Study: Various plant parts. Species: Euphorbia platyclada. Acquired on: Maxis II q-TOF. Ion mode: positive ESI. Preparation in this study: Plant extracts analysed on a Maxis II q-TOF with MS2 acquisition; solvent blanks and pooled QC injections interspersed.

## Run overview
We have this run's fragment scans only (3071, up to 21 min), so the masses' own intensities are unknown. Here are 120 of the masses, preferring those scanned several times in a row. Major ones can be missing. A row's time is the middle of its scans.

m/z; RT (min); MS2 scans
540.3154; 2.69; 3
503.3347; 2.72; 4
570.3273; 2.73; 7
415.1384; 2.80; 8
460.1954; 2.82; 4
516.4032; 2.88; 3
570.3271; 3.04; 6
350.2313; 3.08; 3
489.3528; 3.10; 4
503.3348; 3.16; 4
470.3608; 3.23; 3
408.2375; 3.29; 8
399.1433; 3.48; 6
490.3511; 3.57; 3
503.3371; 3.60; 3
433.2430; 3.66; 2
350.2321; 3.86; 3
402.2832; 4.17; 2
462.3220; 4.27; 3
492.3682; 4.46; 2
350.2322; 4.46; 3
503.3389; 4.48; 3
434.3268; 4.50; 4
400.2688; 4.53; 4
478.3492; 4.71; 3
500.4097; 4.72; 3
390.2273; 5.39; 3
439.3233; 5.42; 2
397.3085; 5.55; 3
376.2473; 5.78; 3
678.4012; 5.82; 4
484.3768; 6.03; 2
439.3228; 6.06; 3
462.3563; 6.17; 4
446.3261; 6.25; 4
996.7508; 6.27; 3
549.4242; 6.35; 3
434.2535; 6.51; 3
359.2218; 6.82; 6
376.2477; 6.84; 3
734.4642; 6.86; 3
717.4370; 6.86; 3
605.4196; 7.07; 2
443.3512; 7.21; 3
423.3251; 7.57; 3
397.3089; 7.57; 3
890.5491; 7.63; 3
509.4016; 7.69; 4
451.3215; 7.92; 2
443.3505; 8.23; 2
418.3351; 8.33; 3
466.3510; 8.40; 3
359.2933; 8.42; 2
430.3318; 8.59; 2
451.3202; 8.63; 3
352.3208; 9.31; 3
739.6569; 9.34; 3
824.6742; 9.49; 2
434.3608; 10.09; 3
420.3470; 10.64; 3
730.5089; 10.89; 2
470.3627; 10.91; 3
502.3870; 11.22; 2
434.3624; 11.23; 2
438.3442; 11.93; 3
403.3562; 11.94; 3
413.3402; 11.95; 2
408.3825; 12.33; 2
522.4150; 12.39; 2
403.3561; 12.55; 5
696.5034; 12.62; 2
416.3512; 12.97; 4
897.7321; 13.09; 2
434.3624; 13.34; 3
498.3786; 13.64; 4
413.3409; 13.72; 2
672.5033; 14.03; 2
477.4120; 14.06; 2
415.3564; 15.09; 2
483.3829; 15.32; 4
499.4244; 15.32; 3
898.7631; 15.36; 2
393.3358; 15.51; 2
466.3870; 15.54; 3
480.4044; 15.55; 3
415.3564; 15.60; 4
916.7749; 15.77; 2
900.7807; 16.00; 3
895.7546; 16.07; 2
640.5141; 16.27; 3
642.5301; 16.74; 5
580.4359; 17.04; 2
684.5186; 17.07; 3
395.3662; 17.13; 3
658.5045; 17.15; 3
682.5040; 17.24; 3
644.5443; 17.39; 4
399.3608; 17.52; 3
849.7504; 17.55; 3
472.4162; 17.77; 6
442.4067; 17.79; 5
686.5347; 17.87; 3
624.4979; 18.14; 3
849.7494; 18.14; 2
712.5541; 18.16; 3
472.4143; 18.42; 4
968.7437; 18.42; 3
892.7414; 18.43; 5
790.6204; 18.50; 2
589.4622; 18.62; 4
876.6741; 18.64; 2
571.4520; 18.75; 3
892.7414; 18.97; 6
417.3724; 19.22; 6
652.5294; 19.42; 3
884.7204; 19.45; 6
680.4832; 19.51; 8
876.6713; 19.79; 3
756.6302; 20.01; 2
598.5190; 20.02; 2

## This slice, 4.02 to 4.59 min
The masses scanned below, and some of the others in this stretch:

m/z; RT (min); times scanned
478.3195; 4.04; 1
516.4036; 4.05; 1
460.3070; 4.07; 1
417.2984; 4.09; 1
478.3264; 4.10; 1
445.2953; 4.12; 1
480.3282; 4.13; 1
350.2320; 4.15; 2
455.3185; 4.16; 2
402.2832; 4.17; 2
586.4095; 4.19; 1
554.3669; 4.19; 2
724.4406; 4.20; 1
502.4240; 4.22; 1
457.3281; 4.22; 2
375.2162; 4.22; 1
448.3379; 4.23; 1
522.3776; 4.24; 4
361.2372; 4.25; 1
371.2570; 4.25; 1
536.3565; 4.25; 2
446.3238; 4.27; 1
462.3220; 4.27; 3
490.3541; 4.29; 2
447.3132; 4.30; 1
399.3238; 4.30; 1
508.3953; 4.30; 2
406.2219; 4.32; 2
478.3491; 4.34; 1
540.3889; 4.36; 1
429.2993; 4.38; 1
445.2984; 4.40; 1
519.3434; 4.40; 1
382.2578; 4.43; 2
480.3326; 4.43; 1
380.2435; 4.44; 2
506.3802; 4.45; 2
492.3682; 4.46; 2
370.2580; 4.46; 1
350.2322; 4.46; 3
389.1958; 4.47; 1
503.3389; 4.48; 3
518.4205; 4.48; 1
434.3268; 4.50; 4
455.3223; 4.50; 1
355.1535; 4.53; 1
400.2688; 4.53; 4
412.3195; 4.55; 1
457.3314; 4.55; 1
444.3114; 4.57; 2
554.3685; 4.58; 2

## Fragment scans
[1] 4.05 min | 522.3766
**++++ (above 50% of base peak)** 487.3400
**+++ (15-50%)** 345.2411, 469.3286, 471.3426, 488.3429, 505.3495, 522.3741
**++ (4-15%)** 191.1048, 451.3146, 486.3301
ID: Likely formula C30H48O6 ([M+NH4]+, ion C30H52NO6+).
Fragment ions:
191.1048: C12H15O2+
345.2411: C22H33O3+
451.3146: C30H43O3+
469.3286: C30H45O4+
487.3400: C30H47O5+
505.3495: C30H49O6+
522.3741: C30H52NO6+ (precursor)

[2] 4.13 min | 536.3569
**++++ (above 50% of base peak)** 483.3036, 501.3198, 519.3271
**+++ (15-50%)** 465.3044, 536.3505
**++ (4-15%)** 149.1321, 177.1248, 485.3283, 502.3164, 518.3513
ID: Ion formula probably C30H50NO7+.
Fragment ions:
465.3044: C30H41O4+
501.3198: C30H45O6+
502.3164: C29H44NO6+
518.3513: C30H48NO6+
519.3271: C30H47O7+

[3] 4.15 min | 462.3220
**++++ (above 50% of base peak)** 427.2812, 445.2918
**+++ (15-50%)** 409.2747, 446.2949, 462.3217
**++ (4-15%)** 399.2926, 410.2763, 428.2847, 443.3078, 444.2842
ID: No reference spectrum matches. No confident formula. Neutral losses: NH3 to 445.2918, H2O + NH3 to 427.2812.

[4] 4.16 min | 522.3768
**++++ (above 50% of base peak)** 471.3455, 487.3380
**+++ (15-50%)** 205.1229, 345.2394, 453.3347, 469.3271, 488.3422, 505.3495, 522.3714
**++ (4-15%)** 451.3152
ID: Likely formula C30H48O6 ([M+NH4]+, ion C30H52NO6+).
Fragment ions:
205.1229: C13H17O2+
345.2394: C22H33O3+
451.3152: C30H43O3+
469.3271: C30H45O4+
487.3380: C30H47O5+
505.3495: C30H49O6+

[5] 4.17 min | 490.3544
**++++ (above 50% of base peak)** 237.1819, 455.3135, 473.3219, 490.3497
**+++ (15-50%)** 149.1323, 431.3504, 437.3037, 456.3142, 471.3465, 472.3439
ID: Ion formula probably C29H48NO5+.
Fragment ions:
237.1819: C15H25O2+
431.3504: C28H47O3+
437.3037: C29H41O3+
455.3135: C29H43O4+
472.3439: C29H46NO4+
473.3219: C29H45O5+
490.3497: C29H48NO5+ (precursor)

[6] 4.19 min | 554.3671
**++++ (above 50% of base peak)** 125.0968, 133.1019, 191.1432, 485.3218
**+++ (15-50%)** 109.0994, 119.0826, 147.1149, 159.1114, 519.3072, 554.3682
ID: Ion formula C30H52NO8+; adduct and structure open. This scan alone may not settle the call.

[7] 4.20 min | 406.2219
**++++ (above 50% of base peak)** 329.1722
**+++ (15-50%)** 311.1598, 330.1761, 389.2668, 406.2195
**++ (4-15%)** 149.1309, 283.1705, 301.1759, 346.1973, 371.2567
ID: Ion formula C22H32NO6+; adduct and structure open.
Fragment ions:
283.1705: C19H23O2+
301.1759: C19H25O3+
311.1598: C20H23O3+
329.1722: C20H25O4+
346.1973: C20H28NO4+
406.2195: C22H32NO6+ (precursor)

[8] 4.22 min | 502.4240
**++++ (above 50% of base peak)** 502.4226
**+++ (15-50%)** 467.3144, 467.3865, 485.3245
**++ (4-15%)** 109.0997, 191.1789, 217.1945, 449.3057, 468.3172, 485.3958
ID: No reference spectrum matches. No confident formula. Neutral losses: NH3 to 485.3958, H2O + NH3 to 467.3865.

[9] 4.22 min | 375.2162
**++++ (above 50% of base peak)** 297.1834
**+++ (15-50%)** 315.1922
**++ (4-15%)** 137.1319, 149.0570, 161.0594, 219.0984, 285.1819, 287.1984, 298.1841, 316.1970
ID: Likely formula C22H30O5 ([M+H]+, ion C22H31O5+).
Fragment ions:
161.0594: C10H9O2+
285.1819: C19H25O2+
287.1984: C19H27O2+
297.1834: C20H25O2+
315.1922: C20H27O3+

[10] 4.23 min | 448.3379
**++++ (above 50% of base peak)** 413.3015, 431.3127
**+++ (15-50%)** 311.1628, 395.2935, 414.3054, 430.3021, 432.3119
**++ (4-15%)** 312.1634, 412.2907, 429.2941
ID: Likely formula C27H42O4 ([M+NH4]+, ion C27H46NO4+).
Fragment ions:
395.2935: C27H39O2+
413.3015: C27H41O3+
431.3127: C27H43O4+
432.3119: C26H42NO4+

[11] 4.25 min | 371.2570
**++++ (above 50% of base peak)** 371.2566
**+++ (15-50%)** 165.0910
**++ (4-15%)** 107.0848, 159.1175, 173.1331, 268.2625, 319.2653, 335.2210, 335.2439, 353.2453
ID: Ion formula probably C24H35O3+.
Fragment ions:
107.0848: C8H11+
159.1175: C12H15+
165.0910: C10H13O2+
173.1331: C13H17+
353.2453: C24H33O2+
371.2566: C24H35O3+ (precursor)

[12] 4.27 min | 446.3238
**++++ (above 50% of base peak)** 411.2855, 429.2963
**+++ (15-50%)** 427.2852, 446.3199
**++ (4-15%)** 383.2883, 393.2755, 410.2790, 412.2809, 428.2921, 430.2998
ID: Likely formula C27H40O4 ([M+NH4]+, ion C27H44NO4+).
Fragment ions:
393.2755: C27H37O2+
411.2855: C27H39O3+
412.2809: C26H38NO3+
429.2963: C27H41O4+

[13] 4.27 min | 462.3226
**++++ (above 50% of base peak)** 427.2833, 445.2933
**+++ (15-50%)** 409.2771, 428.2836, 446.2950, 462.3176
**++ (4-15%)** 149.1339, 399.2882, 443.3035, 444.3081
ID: Ion formula C27H44NO5+; adduct and structure open.
Fragment ions:
399.2882: C26H39O3+
409.2771: C27H37O3+
427.2833: C27H39O4+
428.2836: C26H38NO4+
444.3081: C27H42NO4+
445.2933: C27H41O5+
462.3176: C27H44NO5+ (precursor)

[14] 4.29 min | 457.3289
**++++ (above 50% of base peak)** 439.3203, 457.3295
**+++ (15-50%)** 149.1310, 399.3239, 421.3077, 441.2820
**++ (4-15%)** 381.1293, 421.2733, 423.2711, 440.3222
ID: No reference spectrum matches. Formula candidates: C29H45O4+, score 0.72; C24H45N2O6+, score 0.22. If C29H45O4+: assigned ions: 439.3203 C29H43O3+, 421.3077 C29H41O2+, 399.3239 C27H43O2+. Neutral losses: H2O to 439.3203, 2 H2O to 421.3077.

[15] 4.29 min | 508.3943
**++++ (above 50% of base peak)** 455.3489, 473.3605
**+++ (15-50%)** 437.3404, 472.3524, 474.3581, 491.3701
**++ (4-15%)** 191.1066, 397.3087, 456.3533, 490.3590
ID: Likely formula C30H50O5 ([M+NH4]+, ion C30H54NO5+).
Fragment ions:
191.1066: C12H15O2+
397.3087: C27H41O2+
437.3404: C30H45O2+
455.3489: C30H47O3+
473.3605: C30H49O4+
474.3581: C29H48NO4+
491.3701: C30H51O5+

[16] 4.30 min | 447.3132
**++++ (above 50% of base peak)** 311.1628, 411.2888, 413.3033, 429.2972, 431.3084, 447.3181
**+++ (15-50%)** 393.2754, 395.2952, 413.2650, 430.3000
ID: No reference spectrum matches. No confident formula. Neutral losses: 2 H2O to 411.2888.

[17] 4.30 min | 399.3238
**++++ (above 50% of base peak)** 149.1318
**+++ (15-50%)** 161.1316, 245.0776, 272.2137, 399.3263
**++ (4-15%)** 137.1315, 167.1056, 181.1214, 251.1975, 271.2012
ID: Ion formula probably C27H43O2+.
Fragment ions:
167.1056: C10H15O2+
181.1214: C11H17O2+
251.1975: C16H27O2+
399.3263: C27H43O2+ (precursor)

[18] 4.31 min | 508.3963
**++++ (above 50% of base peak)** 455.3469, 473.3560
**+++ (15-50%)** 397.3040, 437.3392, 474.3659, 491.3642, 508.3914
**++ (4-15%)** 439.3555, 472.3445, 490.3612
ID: Likely formula C30H50O5 ([M+NH4]+, ion C30H54NO5+).
Fragment ions:
437.3392: C30H45O2+
455.3469: C30H47O3+
473.3560: C30H49O4+

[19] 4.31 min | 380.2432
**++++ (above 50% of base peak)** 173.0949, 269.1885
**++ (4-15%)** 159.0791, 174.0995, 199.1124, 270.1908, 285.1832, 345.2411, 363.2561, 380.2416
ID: Ion formula probably C21H34NO5+.
Fragment ions:
159.0791: C11H11O+
173.0949: C12H13O+
199.1124: C14H15O+
269.1885: C19H25O+
285.1832: C19H25O2+
380.2416: C21H34NO5+ (precursor)

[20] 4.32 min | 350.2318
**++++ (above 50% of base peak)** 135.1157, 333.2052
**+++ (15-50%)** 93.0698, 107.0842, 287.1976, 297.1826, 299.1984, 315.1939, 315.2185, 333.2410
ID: Ion formula C20H32NO4+; adduct and structure open.
Fragment ions:
93.0698: C7H9+
107.0842: C8H11+
135.1157: C10H15+
287.1976: C19H27O2+
297.1826: C20H25O2+
315.1939: C20H27O3+
333.2052: C20H29O4+

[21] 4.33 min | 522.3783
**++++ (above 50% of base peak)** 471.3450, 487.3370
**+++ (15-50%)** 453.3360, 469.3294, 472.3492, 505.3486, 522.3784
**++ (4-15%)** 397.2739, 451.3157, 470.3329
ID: Likely formula C30H48O6 ([M+NH4]+, ion C30H52NO6+).

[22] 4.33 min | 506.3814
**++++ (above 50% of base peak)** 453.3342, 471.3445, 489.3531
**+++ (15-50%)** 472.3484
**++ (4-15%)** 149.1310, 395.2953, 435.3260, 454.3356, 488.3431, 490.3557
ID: Ion formula probably C30H52NO5+.
Fragment ions:
395.2953: C27H39O2+
435.3260: C30H43O2+
453.3342: C30H45O3+
471.3445: C30H47O4+
489.3531: C30H49O5+

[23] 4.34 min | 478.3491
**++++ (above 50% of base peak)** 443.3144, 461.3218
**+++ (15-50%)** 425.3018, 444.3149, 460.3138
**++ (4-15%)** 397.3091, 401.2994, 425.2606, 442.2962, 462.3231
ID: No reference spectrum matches. Formula candidates: C28H48NO5+, score 0.36. Neutral losses: NH3 to 461.3218, H2O + NH3 to 443.3144.

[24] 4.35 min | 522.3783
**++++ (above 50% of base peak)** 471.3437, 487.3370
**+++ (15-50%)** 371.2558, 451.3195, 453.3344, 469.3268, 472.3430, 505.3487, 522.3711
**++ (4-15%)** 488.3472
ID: Ion formula C30H52NO6+; adduct and structure open.
Fragment ions:
451.3195: C30H43O3+
469.3268: C30H45O4+
472.3430: C29H46NO4+
487.3370: C30H47O5+
505.3487: C30H49O6+

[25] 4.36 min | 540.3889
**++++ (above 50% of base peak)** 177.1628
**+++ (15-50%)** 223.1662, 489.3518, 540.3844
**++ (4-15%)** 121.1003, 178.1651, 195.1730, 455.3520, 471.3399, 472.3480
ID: Likely formula C30H50O7 ([M+NH4]+, ion C30H54NO7+). This scan alone may not settle the call.
Fragment ions:
195.1730: C13H23O+
223.1662: C14H23O2+
540.3844: C30H54NO7+ (precursor)

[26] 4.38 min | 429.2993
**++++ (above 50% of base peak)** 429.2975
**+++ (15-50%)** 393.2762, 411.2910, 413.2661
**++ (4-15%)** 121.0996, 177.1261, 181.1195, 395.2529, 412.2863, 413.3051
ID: Ion formula probably C27H41O4+.
Fragment ions:
177.1261: C12H17O+
393.2762: C27H37O2+
395.2529: C26H35O3+
411.2910: C27H39O3+
413.2661: C26H37O4+
429.2975: C27H41O4+ (precursor)

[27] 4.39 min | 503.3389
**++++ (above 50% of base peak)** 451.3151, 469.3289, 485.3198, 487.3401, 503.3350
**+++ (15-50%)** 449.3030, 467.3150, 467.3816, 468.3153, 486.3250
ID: Ion formula probably C30H47O6+.

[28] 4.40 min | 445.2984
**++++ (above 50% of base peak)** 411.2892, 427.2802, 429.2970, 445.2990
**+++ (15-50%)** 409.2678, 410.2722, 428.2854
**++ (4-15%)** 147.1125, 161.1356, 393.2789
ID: Ion formula probably C27H41O5+. This scan alone may not settle the call.

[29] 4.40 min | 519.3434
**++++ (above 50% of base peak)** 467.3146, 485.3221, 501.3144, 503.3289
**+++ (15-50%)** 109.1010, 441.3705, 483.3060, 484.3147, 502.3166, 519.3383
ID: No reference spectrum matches. No confident formula. Neutral losses: NH3 to 502.3166.

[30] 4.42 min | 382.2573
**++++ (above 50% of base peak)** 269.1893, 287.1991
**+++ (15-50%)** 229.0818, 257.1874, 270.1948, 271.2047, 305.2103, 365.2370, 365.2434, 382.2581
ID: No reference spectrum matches. No confident formula.

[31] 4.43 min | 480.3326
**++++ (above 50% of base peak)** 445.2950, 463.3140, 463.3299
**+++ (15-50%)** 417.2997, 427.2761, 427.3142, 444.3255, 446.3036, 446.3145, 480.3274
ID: Ion formula probably C27H46NO6+. This scan alone may not settle the call.

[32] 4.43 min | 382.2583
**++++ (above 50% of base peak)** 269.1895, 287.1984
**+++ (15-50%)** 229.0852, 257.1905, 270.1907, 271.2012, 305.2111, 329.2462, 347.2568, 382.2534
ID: Likely formula C21H32O5 ([M+NH4]+, ion C21H36NO5+).
Fragment ions:
257.1905: C18H25O+
269.1895: C19H25O+
287.1984: C19H27O2+
305.2111: C19H29O3+
382.2534: C21H36NO5+ (precursor)

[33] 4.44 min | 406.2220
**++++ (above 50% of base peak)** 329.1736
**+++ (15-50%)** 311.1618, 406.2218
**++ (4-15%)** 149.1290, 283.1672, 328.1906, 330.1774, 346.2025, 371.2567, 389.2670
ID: Ion formula C22H32NO6+; adduct and structure open.
Fragment ions:
283.1672: C19H23O2+
311.1618: C20H23O3+
328.1906: C20H26NO3+
329.1736: C20H25O4+
346.2025: C20H28NO4+
406.2218: C22H32NO6+ (precursor)

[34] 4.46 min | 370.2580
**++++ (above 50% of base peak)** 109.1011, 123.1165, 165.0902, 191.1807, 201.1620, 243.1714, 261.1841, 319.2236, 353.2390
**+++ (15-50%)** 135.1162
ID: Ion formula probably C20H36NO5+.
Fragment ions:
109.1011: C8H13+
123.1165: C9H15+
135.1162: C10H15+
165.0902: C10H13O2+
201.1620: C15H21+
243.1714: C17H23O+
261.1841: C17H25O2+

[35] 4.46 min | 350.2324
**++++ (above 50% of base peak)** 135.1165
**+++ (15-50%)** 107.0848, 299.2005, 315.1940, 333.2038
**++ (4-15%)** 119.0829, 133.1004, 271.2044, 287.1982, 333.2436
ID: Likely formula C20H28O4 ([M+NH4]+, ion C20H32NO4+).
Fragment ions:
107.0848: C8H11+
135.1165: C10H15+
271.2044: C19H27O+
287.1982: C19H27O2+
315.1940: C20H27O3+
333.2038: C20H29O4+

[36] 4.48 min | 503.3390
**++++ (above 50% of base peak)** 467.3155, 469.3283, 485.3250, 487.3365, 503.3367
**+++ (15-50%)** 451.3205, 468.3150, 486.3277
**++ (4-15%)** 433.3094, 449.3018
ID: Ion formula probably C30H47O6+.

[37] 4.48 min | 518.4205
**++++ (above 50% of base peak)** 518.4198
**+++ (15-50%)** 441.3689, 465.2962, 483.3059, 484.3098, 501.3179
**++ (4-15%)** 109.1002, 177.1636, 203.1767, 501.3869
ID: Ion formula probably C32H56NO4+.

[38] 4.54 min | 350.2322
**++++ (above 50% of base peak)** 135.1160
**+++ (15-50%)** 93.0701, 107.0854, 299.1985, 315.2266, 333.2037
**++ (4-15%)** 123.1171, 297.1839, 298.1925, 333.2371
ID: Ion formula probably C20H32NO4+.
Fragment ions:
93.0701: C7H9+
107.0854: C8H11+
123.1171: C9H15+
135.1160: C10H15+
297.1839: C20H25O2+
333.2037: C20H29O4+

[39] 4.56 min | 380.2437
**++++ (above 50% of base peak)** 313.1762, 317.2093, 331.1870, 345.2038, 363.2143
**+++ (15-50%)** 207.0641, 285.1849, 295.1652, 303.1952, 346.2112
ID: Ion formula C21H34NO5+; adduct and structure open.
Fragment ions:
207.0641: C11H11O4+
285.1849: C19H25O2+
295.1652: C20H23O2+
303.1952: C19H27O3+
313.1762: C20H25O3+
317.2093: C20H29O3+
331.1870: C20H27O4+
345.2038: C21H29O4+
363.2143: C21H31O5+

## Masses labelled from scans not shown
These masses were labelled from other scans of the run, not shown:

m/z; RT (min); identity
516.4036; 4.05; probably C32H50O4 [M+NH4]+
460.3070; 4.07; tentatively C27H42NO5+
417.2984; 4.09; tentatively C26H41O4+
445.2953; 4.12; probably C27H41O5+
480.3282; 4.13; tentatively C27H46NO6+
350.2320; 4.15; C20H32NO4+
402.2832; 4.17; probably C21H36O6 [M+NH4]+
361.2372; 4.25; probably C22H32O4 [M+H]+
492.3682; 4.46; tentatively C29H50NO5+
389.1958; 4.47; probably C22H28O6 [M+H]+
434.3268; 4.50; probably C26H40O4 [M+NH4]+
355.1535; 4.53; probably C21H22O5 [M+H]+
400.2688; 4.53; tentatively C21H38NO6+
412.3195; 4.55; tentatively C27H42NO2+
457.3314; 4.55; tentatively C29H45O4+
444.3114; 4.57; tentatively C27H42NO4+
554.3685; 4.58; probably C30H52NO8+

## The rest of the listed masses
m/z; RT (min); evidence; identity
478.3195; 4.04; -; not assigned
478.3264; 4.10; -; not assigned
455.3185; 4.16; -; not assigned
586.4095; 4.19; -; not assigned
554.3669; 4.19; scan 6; probably C30H52NO8+
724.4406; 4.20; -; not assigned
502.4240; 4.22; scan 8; not assigned
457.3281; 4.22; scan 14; not assigned
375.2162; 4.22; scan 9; probably C22H30O5 [M+H]+
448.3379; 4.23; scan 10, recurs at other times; probably C27H42O4 [M+NH4]+ (perhaps background, or a peak's tail)
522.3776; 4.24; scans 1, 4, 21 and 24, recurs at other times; probably C30H48O6 [M+NH4]+ (perhaps background, or a peak's tail)
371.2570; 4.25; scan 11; tentatively C24H35O3+
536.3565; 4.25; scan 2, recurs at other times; tentatively C30H50NO7+ (perhaps background, or a peak's tail)
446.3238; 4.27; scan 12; probably C27H40O4 [M+NH4]+
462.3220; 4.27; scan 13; C27H44NO5+
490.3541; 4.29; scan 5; tentatively C29H48NO5+
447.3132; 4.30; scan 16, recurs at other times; not assigned (perhaps background, or a peak's tail)
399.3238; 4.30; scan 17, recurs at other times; tentatively C27H43O2+ (perhaps background, or a peak's tail)
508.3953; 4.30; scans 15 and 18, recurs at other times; probably C30H50O5 [M+NH4]+ (perhaps background, or a peak's tail)
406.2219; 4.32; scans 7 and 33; C22H32NO6+
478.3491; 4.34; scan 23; not assigned
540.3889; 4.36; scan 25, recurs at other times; probably C30H50O7 [M+NH4]+ (perhaps background, or a peak's tail)
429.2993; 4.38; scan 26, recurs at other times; tentatively C27H41O4+ (perhaps background, or a peak's tail)
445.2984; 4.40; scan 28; tentatively C27H41O5+
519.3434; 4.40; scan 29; not assigned
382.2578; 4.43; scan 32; probably C21H32O5 [M+NH4]+
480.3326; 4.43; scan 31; tentatively C27H46NO6+
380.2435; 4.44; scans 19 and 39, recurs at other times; tentatively C21H34NO5+ (perhaps background, or a peak's tail)
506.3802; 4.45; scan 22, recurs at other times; tentatively C30H52NO5+ (perhaps background, or a peak's tail)
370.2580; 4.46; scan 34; tentatively C20H36NO5+
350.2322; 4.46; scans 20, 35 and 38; probably C20H28O4 [M+NH4]+
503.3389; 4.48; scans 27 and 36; tentatively C30H47O6+
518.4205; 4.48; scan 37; tentatively C32H56NO4+
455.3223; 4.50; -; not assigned